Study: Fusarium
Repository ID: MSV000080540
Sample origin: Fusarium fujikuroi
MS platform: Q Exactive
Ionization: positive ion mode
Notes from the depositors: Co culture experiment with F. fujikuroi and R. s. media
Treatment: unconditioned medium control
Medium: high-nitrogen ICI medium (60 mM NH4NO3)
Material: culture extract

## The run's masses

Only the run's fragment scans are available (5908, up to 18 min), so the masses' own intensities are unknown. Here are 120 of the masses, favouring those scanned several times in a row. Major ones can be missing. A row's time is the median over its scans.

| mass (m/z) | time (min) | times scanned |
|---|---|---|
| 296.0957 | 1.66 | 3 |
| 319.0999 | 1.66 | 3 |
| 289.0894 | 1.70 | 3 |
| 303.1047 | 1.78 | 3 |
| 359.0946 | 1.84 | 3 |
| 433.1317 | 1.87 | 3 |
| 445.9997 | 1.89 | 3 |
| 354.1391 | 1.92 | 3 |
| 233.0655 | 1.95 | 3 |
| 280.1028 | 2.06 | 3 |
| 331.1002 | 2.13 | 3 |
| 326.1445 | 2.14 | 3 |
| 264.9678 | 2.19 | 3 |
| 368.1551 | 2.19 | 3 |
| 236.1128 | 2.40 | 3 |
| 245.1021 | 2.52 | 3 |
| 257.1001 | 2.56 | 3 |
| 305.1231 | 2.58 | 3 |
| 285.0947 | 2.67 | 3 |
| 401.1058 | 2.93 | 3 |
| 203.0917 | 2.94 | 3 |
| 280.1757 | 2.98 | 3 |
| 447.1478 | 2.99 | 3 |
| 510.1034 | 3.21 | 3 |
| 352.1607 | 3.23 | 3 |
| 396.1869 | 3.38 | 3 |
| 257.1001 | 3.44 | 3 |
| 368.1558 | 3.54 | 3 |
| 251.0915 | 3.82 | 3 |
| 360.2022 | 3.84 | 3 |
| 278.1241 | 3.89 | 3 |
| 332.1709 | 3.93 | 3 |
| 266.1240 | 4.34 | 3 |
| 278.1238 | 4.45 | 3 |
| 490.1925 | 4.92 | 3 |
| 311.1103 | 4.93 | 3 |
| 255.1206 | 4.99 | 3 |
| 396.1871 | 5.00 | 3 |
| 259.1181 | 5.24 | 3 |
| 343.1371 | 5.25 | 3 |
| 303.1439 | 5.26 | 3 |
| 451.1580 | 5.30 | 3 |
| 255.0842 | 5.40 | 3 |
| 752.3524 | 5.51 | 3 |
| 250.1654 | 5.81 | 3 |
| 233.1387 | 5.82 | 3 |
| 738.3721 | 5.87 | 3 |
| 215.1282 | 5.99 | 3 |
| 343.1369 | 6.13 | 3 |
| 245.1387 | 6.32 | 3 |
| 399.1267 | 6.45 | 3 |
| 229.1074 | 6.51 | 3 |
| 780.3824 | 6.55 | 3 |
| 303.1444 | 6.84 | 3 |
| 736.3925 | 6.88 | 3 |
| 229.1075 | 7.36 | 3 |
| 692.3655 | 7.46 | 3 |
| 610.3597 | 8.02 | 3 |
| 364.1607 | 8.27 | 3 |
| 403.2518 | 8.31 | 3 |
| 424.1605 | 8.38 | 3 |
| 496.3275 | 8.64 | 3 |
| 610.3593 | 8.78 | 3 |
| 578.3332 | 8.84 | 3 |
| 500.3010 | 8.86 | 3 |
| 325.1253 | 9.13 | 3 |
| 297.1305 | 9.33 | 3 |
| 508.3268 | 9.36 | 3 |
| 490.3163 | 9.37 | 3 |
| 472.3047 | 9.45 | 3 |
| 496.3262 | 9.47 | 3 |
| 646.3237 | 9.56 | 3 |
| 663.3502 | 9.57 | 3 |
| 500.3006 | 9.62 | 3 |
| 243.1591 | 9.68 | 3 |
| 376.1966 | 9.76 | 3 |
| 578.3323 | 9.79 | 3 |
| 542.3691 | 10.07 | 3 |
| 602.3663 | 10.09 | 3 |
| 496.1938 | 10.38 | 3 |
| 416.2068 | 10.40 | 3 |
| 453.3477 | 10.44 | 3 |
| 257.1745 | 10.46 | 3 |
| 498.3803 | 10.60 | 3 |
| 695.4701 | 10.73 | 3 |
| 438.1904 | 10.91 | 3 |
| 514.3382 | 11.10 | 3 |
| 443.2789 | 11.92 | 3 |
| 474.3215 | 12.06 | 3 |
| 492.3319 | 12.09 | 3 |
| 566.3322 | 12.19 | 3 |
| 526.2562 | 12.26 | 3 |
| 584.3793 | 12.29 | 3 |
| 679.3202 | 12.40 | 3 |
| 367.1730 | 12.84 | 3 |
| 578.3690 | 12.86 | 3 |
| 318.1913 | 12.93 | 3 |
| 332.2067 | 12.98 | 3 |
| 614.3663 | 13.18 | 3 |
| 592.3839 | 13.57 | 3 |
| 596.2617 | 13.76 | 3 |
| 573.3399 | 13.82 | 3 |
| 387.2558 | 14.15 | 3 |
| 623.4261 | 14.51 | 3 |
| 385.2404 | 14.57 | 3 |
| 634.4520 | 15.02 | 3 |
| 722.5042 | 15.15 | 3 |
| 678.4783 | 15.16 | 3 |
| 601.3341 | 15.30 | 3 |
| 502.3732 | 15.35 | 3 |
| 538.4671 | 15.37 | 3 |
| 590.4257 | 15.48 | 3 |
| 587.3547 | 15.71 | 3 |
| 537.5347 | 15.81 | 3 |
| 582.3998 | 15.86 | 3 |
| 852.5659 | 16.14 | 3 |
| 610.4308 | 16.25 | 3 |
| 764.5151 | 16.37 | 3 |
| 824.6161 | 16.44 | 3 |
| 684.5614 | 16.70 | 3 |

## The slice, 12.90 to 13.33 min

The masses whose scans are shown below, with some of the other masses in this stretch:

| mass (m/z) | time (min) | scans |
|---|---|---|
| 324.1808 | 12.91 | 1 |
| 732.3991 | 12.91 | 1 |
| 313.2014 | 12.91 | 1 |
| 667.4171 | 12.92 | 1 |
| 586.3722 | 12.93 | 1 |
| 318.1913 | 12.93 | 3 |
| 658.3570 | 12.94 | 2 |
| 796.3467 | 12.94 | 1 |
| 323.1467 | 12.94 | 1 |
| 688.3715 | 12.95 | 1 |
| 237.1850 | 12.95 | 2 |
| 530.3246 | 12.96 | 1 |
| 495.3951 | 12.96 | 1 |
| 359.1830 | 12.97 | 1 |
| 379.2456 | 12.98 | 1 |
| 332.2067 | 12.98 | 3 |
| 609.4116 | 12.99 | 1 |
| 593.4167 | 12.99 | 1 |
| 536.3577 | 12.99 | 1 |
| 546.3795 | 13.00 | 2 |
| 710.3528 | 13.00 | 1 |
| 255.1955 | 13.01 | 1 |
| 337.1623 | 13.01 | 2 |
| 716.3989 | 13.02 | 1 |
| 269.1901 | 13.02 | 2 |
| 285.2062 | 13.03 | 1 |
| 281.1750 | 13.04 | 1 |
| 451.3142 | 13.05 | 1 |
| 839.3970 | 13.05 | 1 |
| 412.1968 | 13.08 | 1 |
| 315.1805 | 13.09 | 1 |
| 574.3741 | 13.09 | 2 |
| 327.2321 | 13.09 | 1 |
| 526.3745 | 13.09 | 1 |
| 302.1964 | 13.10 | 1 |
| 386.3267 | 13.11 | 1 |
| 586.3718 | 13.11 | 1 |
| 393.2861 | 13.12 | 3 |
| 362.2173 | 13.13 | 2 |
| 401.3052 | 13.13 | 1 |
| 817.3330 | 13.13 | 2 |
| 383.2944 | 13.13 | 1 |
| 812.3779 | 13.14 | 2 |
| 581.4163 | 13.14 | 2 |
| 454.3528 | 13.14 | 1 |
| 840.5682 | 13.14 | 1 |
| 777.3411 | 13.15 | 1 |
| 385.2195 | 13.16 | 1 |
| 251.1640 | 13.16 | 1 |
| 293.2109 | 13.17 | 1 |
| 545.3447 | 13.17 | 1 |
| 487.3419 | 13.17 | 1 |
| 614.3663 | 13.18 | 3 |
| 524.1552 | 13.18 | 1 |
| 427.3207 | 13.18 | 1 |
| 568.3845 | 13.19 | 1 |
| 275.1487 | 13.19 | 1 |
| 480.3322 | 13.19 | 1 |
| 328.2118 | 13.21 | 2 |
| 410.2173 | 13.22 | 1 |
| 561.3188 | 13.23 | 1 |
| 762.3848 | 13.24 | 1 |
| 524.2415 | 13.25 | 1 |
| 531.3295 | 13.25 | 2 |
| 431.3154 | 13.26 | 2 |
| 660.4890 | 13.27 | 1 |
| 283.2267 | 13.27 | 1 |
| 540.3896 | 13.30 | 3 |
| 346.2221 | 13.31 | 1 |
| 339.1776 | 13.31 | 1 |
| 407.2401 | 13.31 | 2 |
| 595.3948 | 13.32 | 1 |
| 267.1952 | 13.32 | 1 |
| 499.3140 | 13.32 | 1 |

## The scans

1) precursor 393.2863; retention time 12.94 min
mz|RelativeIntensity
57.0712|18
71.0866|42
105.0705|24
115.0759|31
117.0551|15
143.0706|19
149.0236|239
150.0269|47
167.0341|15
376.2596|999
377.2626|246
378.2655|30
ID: Best ion formula, uncertain: C21H37N4O3+. (p = 0.64).
Peak formulas, by exact mass: m/z 376.2596 C21H34N3O3+ loss of NH3 | m/z 149.0236 C8H5O3+ | m/z 71.0866 C5H11+
Ranked candidates for C21H33N3O3 [M+NH4]+: CC(C)(C)C(=O)Nc1cc(NC(=O)C(C)(C)C)cc(NC(=O)C(C)(C)C)c1, p=0.25 | something else, p=0.75

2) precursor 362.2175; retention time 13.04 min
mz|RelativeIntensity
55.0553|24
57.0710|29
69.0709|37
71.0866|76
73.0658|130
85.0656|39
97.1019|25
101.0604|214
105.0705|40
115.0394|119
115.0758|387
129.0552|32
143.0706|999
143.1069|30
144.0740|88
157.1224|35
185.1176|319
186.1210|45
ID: Likely formula C17H28O7 ([M+NH4]+, ion C17H32NO7+). (p = 0.95).
Peak formulas, by exact mass: m/z 185.1176 C10H17O3+ | m/z 115.0758 C6H11O2+ | m/z 115.0394 C5H7O3+ | m/z 101.0604 C5H9O2+ | m/z 73.0658 C4H9O+ | m/z 71.0866 C5H11+

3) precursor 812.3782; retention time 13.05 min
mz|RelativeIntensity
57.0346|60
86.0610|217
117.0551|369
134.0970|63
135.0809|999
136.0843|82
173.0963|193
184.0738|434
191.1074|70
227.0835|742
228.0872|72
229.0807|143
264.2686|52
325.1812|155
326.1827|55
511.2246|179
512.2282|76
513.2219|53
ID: By mass alone: 134.0970 C9H12N+, 117.0551 C5H9O3+, 86.0610 C4H8NO+, 57.0346 C3H5O+. No confident formula. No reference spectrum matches.

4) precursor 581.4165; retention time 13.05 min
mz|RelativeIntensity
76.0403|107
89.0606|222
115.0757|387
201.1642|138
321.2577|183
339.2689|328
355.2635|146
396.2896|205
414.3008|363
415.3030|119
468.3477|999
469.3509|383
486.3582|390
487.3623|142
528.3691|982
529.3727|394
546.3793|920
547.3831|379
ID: Likely formula C32H53NO7 ([M+NH4]+, ion C32H57N2O7+). (p = 0.82).
Peak formulas, by exact mass: m/z 546.3793 C32H52NO6+ loss of H2O + NH3 | m/z 528.3691 C32H50NO5+ loss of 2 H2O + NH3 | m/z 486.3582 C30H48NO4+ | m/z 468.3477 C30H46NO3+ | m/z 396.2896 C23H40O5+• | m/z 201.1642 C15H21+ | m/z 115.0757 C6H11O2+ | m/z 76.0403 C2H6NO2+

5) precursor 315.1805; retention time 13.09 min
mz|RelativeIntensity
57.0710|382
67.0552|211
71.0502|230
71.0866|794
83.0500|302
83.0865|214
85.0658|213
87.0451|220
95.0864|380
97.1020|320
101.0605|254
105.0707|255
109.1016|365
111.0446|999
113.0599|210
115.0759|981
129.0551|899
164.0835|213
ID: Likely formula C16H26O6 ([M+H]+, ion C16H27O6+). (p = 0.83).
Peak formulas, by exact mass: m/z 164.0835 C10H12O2+• | m/z 129.0551 C6H9O3+ | m/z 115.0759 C6H11O2+ | m/z 113.0599 C6H9O2+ | m/z 111.0446 C6H7O2+ | m/z 109.1016 C8H13+ | m/z 105.0707 C8H9+ | m/z 101.0605 C5H9O2+ | m/z 97.1020 C7H13+ | m/z 95.0864 C7H11+ | m/z 87.0451 C4H7O2+ | m/z 85.0658 C5H9O+ | m/z 83.0865 C6H11+ | m/z 83.0500 C5H7O+ | m/z 71.0866 C5H11+ | m/z 71.0502 C4H7O+ | m/z 67.0552 C5H7+ | m/z 57.0710 C4H9+

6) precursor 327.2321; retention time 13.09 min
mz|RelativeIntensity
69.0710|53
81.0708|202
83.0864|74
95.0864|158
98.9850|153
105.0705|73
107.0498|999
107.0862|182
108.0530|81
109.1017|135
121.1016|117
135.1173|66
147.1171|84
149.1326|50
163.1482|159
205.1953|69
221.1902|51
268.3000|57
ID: Likely formula C22H30O2 ([M+H]+, ion C22H31O2+). (p = 0.84).
Peak formulas, by exact mass: m/z 221.1902 C15H25O+ | m/z 205.1953 C15H25+ | m/z 163.1482 C12H19+ | m/z 149.1326 C11H17+ | m/z 147.1171 C11H15+ | m/z 135.1173 C10H15+ | m/z 121.1016 C9H13+ | m/z 109.1017 C8H13+ | m/z 107.0862 C8H11+ | m/z 107.0498 C7H7O+ | m/z 105.0705 C8H9+ | m/z 95.0864 C7H11+ | m/z 83.0864 C6H11+ | m/z 81.0708 C6H9+ | m/z 69.0710 C5H9+

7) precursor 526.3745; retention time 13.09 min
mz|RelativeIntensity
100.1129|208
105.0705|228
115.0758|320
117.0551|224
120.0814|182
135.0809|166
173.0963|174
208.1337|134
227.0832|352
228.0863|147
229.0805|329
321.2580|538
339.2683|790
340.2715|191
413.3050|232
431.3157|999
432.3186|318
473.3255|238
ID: Best ion formula, uncertain: C29H52NO7+. Another ion of the same compound would help confirm this. (p = 0.78).
Peak formulas, by exact mass: m/z 473.3255 C29H45O5+ loss of 2 H2O + NH3 | m/z 431.3157 C27H43O4+ | m/z 413.3050 C27H41O3+ | m/z 208.1337 C12H18NO2+ | m/z 173.0963 C12H13O+ | m/z 135.0809 C9H11O+ | m/z 117.0551 C5H9O3+ | m/z 115.0758 C6H11O2+ | m/z 105.0705 C8H9+

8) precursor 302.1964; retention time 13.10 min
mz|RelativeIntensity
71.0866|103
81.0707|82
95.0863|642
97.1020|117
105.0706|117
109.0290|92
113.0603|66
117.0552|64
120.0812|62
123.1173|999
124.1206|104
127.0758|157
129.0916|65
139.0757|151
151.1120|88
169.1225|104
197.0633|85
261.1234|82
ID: Likely formula C15H24O5 ([M+NH4]+, ion C15H28NO5+). (p = 0.85).
Peak formulas, by exact mass: m/z 169.1225 C10H17O2+ | m/z 151.1120 C10H15O+ | m/z 139.0757 C8H11O2+ | m/z 129.0916 C7H13O2+ | m/z 127.0758 C7H11O2+ | m/z 123.1173 C9H15+ | m/z 117.0552 C5H9O3+ | m/z 113.0603 C6H9O2+ | m/z 109.0290 C6H5O2+ | m/z 105.0706 C8H9+ | m/z 97.1020 C7H13+ | m/z 95.0863 C7H11+ | m/z 81.0707 C6H9+ | m/z 71.0866 C5H11+
Ranked candidates for C15H24O5 [M+NH4]+: Dihydroartemisinin, CC1CCC2C(C)C(O)OC3OC4(C)CCC1C32OO4, p=0.12 | something else, p=0.88

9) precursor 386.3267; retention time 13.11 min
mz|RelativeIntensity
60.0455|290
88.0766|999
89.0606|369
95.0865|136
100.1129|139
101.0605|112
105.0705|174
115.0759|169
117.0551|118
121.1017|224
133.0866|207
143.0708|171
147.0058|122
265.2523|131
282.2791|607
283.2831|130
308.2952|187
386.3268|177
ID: The ion is C22H44NO4+. (p = 0.94).
Peak formulas, by exact mass: m/z 386.3268 precursor | m/z 308.2952 C20H38NO+ loss of C2H6O3 | m/z 282.2791 C18H36NO+ | m/z 265.2523 C18H33O+ | m/z 121.1017 C9H13+ | m/z 117.0551 C5H9O3+ | m/z 115.0759 C6H11O2+ | m/z 105.0705 C8H9+ | m/z 101.0605 C5H9O2+ | m/z 100.1129 C6H14N+ | m/z 95.0865 C7H11+ | m/z 88.0766 C4H10NO+ | m/z 60.0455 C2H6NO+

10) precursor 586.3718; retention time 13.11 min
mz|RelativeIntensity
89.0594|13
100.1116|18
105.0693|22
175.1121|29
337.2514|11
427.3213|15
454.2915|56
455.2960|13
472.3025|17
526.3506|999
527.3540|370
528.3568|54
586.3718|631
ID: Appears at about the same time as scan 4, and together they fit one molecule, C32H53NO7, as [M+NH4]+ there and [M+Na]+ here. That would make the ion C32H53NNaO7+.
Peak formulas, by exact mass: m/z 586.3718 precursor | m/z 526.3506 C30H49NNaO5+ loss of C2H4O2

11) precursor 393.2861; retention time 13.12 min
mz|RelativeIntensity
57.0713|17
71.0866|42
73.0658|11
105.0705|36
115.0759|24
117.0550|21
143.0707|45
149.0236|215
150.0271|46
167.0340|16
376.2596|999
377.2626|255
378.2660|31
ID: Best ion formula, uncertain: C21H37N4O3+. (p = 0.64).
Peak formulas, by exact mass: m/z 376.2596 C21H34N3O3+ loss of NH3 | m/z 149.0236 C8H5O3+ | m/z 71.0866 C5H11+
Ranked candidates for C21H33N3O3 [M+NH4]+: CC(C)(C)C(=O)Nc1cc(NC(=O)C(C)(C)C)cc(NC(=O)C(C)(C)C)c1, p=0.25 | something else, p=0.75

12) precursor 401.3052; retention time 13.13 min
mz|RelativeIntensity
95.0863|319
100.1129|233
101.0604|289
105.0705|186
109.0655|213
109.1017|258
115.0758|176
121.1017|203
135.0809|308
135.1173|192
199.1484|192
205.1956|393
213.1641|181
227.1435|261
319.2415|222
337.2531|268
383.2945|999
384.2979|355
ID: The ion is C26H41O3+. (p = 1.00). Class: Steroids and steroid derivatives.
Peak formulas, by exact mass: m/z 383.2945 C26H39O2+ loss of H2O | m/z 337.2531 C24H33O+ | m/z 319.2415 C24H31+ | m/z 227.1435 C16H19O+ | m/z 213.1641 C16H21+ | m/z 205.1956 C15H25+ | m/z 199.1484 C15H19+ | m/z 135.1173 C10H15+ | m/z 135.0809 C9H11O+ | m/z 121.1017 C9H13+ | m/z 115.0758 C6H11O2+ | m/z 109.1017 C8H13+ | m/z 109.0655 C7H9O+ | m/z 105.0705 C8H9+ | m/z 101.0604 C5H9O2+ | m/z 95.0863 C7H11+

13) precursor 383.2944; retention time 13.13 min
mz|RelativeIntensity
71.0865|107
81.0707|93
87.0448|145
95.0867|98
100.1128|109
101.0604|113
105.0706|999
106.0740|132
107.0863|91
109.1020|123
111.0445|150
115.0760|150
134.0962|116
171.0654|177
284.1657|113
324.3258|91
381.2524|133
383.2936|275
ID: Best ion formula, uncertain: C26H39O2+. (p = 0.84).
Peak formulas, by exact mass: m/z 383.2936 precursor | m/z 115.0760 C6H11O2+ | m/z 111.0445 C6H7O2+ | m/z 109.1020 C8H13+ | m/z 107.0863 C8H11+ | m/z 105.0706 C8H9+ | m/z 101.0604 C5H9O2+ | m/z 95.0867 C7H11+ | m/z 87.0448 C4H7O2+ | m/z 81.0707 C6H9+ | m/z 71.0865 C5H11+

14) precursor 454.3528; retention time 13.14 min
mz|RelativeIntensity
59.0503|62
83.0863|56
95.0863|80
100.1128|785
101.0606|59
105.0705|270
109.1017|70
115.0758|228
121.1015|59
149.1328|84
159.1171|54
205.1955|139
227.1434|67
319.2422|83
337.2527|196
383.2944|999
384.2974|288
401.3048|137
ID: The ion is C26H48NO5+. (p = 0.97). Class: Steroids and steroid derivatives.
Peak formulas, by exact mass: m/z 401.3048 C26H41O3+ loss of 2 H2O + NH3 | m/z 383.2944 C26H39O2+ | m/z 337.2527 C24H33O+ | m/z 227.1434 C16H19O+ | m/z 205.1955 C15H25+ | m/z 159.1171 C12H15+ | m/z 149.1328 C11H17+ | m/z 121.1015 C9H13+ | m/z 115.0758 C6H11O2+ | m/z 109.1017 C8H13+ | m/z 105.0705 C8H9+ | m/z 101.0606 C5H9O2+ | m/z 95.0863 C7H11+ | m/z 83.0863 C6H11+ | m/z 59.0503 C3H7O+

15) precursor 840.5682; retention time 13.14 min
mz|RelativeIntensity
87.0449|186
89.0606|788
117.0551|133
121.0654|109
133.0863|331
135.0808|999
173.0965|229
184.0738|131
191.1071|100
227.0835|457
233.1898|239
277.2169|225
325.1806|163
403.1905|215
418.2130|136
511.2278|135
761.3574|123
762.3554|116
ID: Best ion formula, uncertain: C42H82NO15+. A better scan would help confirm this. (p = 0.72).
Peak formulas, by exact mass: m/z 511.2278 C21H37NO13+• | m/z 403.1905 C26H27O4+ | m/z 325.1806 C21H25O3+ | m/z 277.2169 C18H29O2+ | m/z 233.1898 C16H25O+ | m/z 191.1071 C12H15O2+ | m/z 173.0965 C12H13O+ | m/z 135.0808 C9H11O+ | m/z 133.0863 C6H13O3+ | m/z 121.0654 C8H9O+ | m/z 117.0551 C5H9O3+ | m/z 89.0606 C4H9O2+ | m/z 87.0449 C4H7O2+
Ranked candidates for C42H78O15 [M+NH4]+: Triton X-100.14, CC(C)(C)CC(C)(C)c1ccc(OCCOCCOCCOCCOCCOCCOCCOCCOCCOCCOCCOCCOCCOCCO)cc1, p=0.26 | CCCCCCCCc1ccc(OCCOCCOCCOCCOCCOCCOCCOCCOCCOCCOCCOCCOCCOCCO)cc1, p=0.10 | something else, p=0.64

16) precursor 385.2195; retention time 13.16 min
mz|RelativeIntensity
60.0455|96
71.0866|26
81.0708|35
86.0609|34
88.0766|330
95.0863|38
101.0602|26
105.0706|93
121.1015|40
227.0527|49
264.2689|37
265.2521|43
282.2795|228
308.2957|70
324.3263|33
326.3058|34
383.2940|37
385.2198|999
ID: By mass alone: 121.1015 C9H13+, 105.0706 C8H9+, 101.0602 C5H9O2+, 95.0863 C7H11+, 88.0766 C4H10NO+, 86.0609 C4H8NO+, 81.0708 C6H9+, 71.0866 C5H11+, 60.0455 C2H6NO+. No confident formula. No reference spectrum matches.

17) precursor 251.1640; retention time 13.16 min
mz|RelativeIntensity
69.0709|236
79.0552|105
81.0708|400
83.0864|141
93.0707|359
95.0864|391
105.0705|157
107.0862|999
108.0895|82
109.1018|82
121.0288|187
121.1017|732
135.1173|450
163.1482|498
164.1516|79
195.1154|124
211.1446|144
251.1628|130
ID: Likely formula C15H22O3 ([M+H]+, ion C15H23O3+). (p = 0.96).
Peak formulas, by exact mass: m/z 251.1628 precursor | m/z 163.1482 C12H19+ loss of C3H4O3 | m/z 135.1173 C10H15+ | m/z 121.1017 C9H13+ | m/z 121.0288 C7H5O2+ | m/z 109.1018 C8H13+ | m/z 107.0862 C8H11+ | m/z 105.0705 C8H9+ | m/z 95.0864 C7H11+ | m/z 93.0707 C7H9+ | m/z 83.0864 C6H11+ | m/z 81.0708 C6H9+ | m/z 79.0552 C6H7+ | m/z 69.0709 C5H9+

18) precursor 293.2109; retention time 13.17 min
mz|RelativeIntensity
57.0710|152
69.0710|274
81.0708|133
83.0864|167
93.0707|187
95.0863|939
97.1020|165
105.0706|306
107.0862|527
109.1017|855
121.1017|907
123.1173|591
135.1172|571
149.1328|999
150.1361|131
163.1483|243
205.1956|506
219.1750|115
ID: The ion is C18H29O3+. (p = 1.00).
Peak formulas, by exact mass: m/z 219.1750 C15H23O+ loss of C3H6O2 | m/z 205.1956 C15H25+ loss of C3H4O3 | m/z 163.1483 C12H19+ | m/z 149.1328 C11H17+ | m/z 135.1172 C10H15+ | m/z 123.1173 C9H15+ | m/z 121.1017 C9H13+ | m/z 109.1017 C8H13+ | m/z 107.0862 C8H11+ | m/z 105.0706 C8H9+ | m/z 97.1020 C7H13+ | m/z 95.0863 C7H11+ | m/z 93.0707 C7H9+ | m/z 83.0864 C6H11+ | m/z 81.0708 C6H9+ | m/z 69.0710 C5H9+ | m/z 57.0710 C4H9+

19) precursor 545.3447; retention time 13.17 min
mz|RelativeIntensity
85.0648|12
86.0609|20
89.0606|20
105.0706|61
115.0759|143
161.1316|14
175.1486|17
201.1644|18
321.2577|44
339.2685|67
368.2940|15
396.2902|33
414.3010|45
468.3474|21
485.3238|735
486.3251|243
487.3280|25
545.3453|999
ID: Likely formula C30H50O7 ([M+Na]+, ion C30H50NaO7+). (p = 0.93). Class: Steroids and steroid derivatives.
Peak formulas, by exact mass: m/z 545.3453 precursor | m/z 485.3238 C28H46NaO5+ loss of C2H4O2 | m/z 115.0759 C6H11O2+ | m/z 105.0706 C8H9+

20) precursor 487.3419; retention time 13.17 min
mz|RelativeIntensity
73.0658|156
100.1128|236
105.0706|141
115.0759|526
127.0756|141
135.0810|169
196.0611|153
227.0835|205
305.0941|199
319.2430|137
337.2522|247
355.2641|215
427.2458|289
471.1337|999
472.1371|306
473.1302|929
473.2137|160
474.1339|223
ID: Best ion formula, uncertain: C30H47O5+. Much of the strong signal is not assigned to this ion.

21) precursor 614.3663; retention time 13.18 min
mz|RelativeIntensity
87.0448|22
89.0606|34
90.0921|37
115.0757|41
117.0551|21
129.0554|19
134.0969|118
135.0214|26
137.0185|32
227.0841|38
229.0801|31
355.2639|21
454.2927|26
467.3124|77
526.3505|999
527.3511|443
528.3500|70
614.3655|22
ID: Likely formula C33H53NO8 ([M+Na]+, ion C33H53NNaO8+). Another ion of the same compound would help confirm this. (p = 0.77).
Peak formulas, by exact mass: m/z 614.3655 precursor | m/z 526.3505 C30H49NNaO5+ loss of C3H4O3 | m/z 467.3124 C28H44NaO4+ | m/z 134.0969 C9H12N+ | m/z 115.0757 C6H11O2+

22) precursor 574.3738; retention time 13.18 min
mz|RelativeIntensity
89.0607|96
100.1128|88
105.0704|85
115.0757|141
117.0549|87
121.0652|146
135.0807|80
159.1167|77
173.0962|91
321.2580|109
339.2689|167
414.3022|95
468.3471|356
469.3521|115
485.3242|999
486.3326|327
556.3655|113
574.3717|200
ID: Best ion formula, uncertain: C33H52NO7+. A better scan would help confirm this.

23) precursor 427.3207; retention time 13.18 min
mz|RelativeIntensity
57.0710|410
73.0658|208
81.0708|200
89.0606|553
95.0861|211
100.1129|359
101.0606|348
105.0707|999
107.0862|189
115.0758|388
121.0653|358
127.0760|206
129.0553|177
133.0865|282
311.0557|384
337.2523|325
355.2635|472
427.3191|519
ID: By mass alone: 133.0865 C6H13O3+, 129.0553 C6H9O3+, 127.0760 C7H11O2+, 121.0653 C8H9O+, 107.0862 C8H11+, 105.0707 C8H9+, 101.0606 C5H9O2+, 100.1129 C6H14N+, 95.0861 C7H11+, 89.0606 C4H9O2+, 81.0708 C6H9+, 73.0658 C4H9O+, 57.0710 C4H9+. Possible markers: 133.0865 (polyethylene glycol unit), 89.0606 (polyethylene glycol unit). No confident formula. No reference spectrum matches.

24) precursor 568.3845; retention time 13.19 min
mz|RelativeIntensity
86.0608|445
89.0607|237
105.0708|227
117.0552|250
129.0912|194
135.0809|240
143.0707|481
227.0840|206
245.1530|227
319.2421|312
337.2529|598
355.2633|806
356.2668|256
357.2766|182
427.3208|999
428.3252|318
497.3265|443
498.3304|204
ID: Best ion formula, uncertain: C31H54NO8+. (p = 0.80). Class: Steroids and steroid derivatives.
Peak formulas, by exact mass: m/z 497.3265 C31H45O5+ | m/z 427.3208 C28H43O3+ | m/z 135.0809 C9H11O+ | m/z 129.0912 C7H13O2+ | m/z 117.0552 C5H9O3+ | m/z 105.0708 C8H9+

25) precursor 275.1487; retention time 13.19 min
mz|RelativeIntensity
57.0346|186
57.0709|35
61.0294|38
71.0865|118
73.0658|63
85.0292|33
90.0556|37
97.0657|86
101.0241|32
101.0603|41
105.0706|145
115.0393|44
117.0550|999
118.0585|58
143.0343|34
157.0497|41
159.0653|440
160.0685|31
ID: Likely formula C13H22O6 ([M+H]+, ion C13H23O6+). (p = 0.73).
Peak formulas, by exact mass: m/z 159.0653 C7H11O4+ | m/z 157.0497 C7H9O4+ | m/z 117.0550 C5H9O3+ | m/z 115.0393 C5H7O3+ | m/z 105.0706 C8H9+ | m/z 101.0603 C5H9O2+ | m/z 97.0657 C6H9O+ | m/z 73.0658 C4H9O+ | m/z 71.0865 C5H11+ | m/z 57.0346 C3H5O+

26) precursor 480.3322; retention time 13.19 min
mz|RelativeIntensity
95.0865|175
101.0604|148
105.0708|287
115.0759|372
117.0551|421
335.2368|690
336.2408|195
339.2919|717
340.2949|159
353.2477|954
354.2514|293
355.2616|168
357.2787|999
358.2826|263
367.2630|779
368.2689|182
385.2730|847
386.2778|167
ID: Likely formula C27H42O6 ([M+NH4]+, ion C27H46NO6+). (p = 0.78).
Peak formulas, by exact mass: m/z 385.2730 C25H37O3+ | m/z 367.2630 C25H35O2+ | m/z 357.2787 C24H37O2+ | m/z 353.2477 C24H33O2+ | m/z 339.2919 C21H39O3+ | m/z 335.2368 C24H31O+ | m/z 117.0551 C5H9O3+ | m/z 115.0759 C6H11O2+ | m/z 105.0708 C8H9+ | m/z 101.0604 C5H9O2+ | m/z 95.0865 C7H11+

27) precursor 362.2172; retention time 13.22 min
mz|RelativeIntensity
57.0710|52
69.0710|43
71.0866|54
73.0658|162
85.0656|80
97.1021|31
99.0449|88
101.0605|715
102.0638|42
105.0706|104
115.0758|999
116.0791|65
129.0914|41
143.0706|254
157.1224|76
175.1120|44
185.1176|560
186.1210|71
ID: Likely formula C17H28O7 ([M+NH4]+, ion C17H32NO7+). (p = 0.92).
Peak formulas, by exact mass: m/z 185.1176 C10H17O3+ | m/z 175.1120 C12H15O+ | m/z 157.1224 C9H17O2+ | m/z 129.0914 C7H13O2+ | m/z 115.0758 C6H11O2+ | m/z 105.0706 C8H9+ | m/z 101.0605 C5H9O2+ | m/z 99.0449 C5H7O2+ | m/z 85.0656 C5H9O+ | m/z 73.0658 C4H9O+ | m/z 71.0866 C5H11+ | m/z 69.0710 C5H9+ | m/z 57.0710 C4H9+

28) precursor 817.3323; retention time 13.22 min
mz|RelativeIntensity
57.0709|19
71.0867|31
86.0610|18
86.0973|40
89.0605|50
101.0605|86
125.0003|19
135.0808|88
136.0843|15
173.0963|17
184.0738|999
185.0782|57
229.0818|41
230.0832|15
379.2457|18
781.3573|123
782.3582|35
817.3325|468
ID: Neutral losses: HCl to 781.3573. By mass alone: 101.0605 C5H9O2+. No confident formula. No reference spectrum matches.

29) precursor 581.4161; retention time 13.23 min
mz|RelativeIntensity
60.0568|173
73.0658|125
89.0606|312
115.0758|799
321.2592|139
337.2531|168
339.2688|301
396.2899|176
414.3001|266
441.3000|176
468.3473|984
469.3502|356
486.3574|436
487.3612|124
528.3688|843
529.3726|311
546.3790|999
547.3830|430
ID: Likely formula C32H53NO7 ([M+NH4]+, ion C32H57N2O7+). (p = 0.82).
Peak formulas, by exact mass: m/z 546.3790 C32H52NO6+ loss of H2O + NH3 | m/z 528.3688 C32H50NO5+ loss of 2 H2O + NH3 | m/z 468.3473 C30H46NO3+ | m/z 441.3000 C23H41N2O6+ | m/z 396.2899 C23H40O5+• | m/z 115.0758 C6H11O2+ | m/z 73.0658 C4H9O+

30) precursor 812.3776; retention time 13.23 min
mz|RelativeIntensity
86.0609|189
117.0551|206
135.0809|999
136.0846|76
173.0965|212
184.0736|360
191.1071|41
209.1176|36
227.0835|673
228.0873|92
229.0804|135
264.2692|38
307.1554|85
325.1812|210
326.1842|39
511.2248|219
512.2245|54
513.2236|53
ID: By mass alone: 117.0551 C5H9O3+, 86.0609 C4H8NO+. No confident formula. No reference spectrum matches.

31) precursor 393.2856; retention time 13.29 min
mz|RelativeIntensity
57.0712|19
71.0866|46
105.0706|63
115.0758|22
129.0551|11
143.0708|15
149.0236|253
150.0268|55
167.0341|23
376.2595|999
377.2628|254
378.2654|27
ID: Best ion formula, uncertain: C21H37N4O3+. (p = 0.64).
Peak formulas, by exact mass: m/z 376.2595 C21H34N3O3+ loss of NH3 | m/z 149.0236 C8H5O3+ | m/z 105.0706 C8H9+ | m/z 71.0866 C5H11+
Ranked candidates for C21H33N3O3 [M+NH4]+: CC(C)(C)C(=O)Nc1cc(NC(=O)C(C)(C)C)cc(NC(=O)C(C)(C)C)c1, p=0.25 | something else, p=0.75

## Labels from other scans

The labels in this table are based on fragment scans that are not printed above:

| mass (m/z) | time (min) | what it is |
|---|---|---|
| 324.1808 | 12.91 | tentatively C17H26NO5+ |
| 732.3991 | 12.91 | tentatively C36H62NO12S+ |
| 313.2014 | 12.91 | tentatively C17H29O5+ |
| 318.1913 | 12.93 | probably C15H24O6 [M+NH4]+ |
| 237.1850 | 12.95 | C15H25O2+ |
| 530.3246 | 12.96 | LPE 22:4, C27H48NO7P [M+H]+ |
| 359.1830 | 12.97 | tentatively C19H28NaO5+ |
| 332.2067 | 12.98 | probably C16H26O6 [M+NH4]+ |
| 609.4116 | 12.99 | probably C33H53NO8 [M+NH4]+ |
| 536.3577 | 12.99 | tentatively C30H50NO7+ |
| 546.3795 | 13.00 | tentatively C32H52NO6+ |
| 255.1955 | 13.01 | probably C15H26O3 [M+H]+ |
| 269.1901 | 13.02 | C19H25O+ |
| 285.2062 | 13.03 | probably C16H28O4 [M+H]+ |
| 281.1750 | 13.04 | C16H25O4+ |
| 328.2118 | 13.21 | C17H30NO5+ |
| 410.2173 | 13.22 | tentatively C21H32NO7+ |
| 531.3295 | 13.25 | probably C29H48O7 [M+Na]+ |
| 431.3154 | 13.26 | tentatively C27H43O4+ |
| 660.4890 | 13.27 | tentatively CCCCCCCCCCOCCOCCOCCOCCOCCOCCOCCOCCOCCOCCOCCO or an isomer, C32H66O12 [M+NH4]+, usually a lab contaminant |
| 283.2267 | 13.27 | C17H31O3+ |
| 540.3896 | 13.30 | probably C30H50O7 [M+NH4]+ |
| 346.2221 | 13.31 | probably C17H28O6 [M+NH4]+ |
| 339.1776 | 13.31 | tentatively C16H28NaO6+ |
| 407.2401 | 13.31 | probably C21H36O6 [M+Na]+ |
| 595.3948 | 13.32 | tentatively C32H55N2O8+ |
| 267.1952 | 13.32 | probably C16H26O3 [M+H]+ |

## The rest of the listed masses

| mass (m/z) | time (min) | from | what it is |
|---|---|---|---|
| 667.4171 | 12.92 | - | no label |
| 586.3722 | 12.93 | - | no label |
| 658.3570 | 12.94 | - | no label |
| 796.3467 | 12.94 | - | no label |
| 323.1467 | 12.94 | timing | probably [M+Na]+ of the molecule that gives 318.1913 (C15H24O6) |
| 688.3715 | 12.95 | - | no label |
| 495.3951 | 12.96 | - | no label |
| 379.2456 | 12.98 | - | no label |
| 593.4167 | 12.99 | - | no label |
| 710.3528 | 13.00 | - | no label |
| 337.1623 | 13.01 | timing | probably [M+Na]+ of the molecule that gives 315.1805 (C16H26O6) |
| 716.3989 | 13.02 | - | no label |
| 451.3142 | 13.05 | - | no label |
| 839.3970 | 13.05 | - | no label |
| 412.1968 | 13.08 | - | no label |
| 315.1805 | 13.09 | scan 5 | probably C16H26O6 [M+H]+ |
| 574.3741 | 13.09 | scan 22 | tentatively C33H52NO7+ |
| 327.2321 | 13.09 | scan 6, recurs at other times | probably C22H30O2 [M+H]+ (perhaps background, or a peak's tail) |
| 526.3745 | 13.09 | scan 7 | tentatively C29H52NO7+ |
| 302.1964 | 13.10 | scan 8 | probably C15H24O5 [M+NH4]+ |
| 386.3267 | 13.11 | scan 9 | C22H44NO4+ |
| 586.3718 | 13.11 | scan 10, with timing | probably [M+Na]+ of the molecule that gives 581.4163 (C32H53NO7) |
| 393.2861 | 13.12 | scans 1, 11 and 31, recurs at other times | tentatively C21H37N4O3+ (perhaps background, or a peak's tail) |
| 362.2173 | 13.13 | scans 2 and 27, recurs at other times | probably C17H28O7 [M+NH4]+ (perhaps background, or a peak's tail) |
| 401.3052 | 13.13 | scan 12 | C26H41O3+ |
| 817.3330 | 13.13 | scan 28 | no label |
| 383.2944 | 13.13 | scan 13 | tentatively C26H39O2+ |
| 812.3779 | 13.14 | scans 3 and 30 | no label |
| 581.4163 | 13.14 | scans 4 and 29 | probably C32H53NO7 [M+NH4]+ |
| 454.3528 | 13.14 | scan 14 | C26H48NO5+ |
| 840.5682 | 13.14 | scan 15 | tentatively C42H82NO15+ |
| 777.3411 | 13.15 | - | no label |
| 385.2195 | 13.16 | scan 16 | no label |
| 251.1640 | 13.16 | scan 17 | probably C15H22O3 [M+H]+ |
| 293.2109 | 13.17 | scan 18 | C18H29O3+ |
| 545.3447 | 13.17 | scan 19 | probably C30H50O7 [M+Na]+ |
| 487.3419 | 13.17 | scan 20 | tentatively C30H47O5+ (the spectrum may be mixed) |
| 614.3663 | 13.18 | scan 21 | probably C33H53NO8 [M+Na]+ |
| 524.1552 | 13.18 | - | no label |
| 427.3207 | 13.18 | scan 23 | no label |
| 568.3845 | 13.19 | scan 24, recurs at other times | tentatively C31H54NO8+ (perhaps background, or a peak's tail) |
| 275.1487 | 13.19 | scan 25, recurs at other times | probably C13H22O6 [M+H]+ (perhaps background, or a peak's tail) |
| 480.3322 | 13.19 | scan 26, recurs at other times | probably C27H42O6 [M+NH4]+ (perhaps background, or a peak's tail) |
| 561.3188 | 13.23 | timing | probably [M+K]+ of the molecule that gives 545.3447 (C30H50O7) |
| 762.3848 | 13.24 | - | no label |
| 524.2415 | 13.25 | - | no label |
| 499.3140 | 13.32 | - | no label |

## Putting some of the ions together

- At 12.93 min, 2 masses probably come from one molecule, C15H24O6: 318.1913 [M+NH4]+ and 323.1467 [M+Na]+.
- At 13.09 min, 2 masses probably come from one molecule, C16H26O6: 315.1805 [M+H]+ and 337.1623 [M+Na]+.
- At 13.14 min, 2 masses probably come from one molecule, C32H53NO7: 581.4163 [M+NH4]+ and 586.3718 [M+Na]+.
- At 13.17 min, 2 masses probably come from one molecule, C30H50O7: 545.3447 [M+Na]+ and 561.3188 [M+K]+.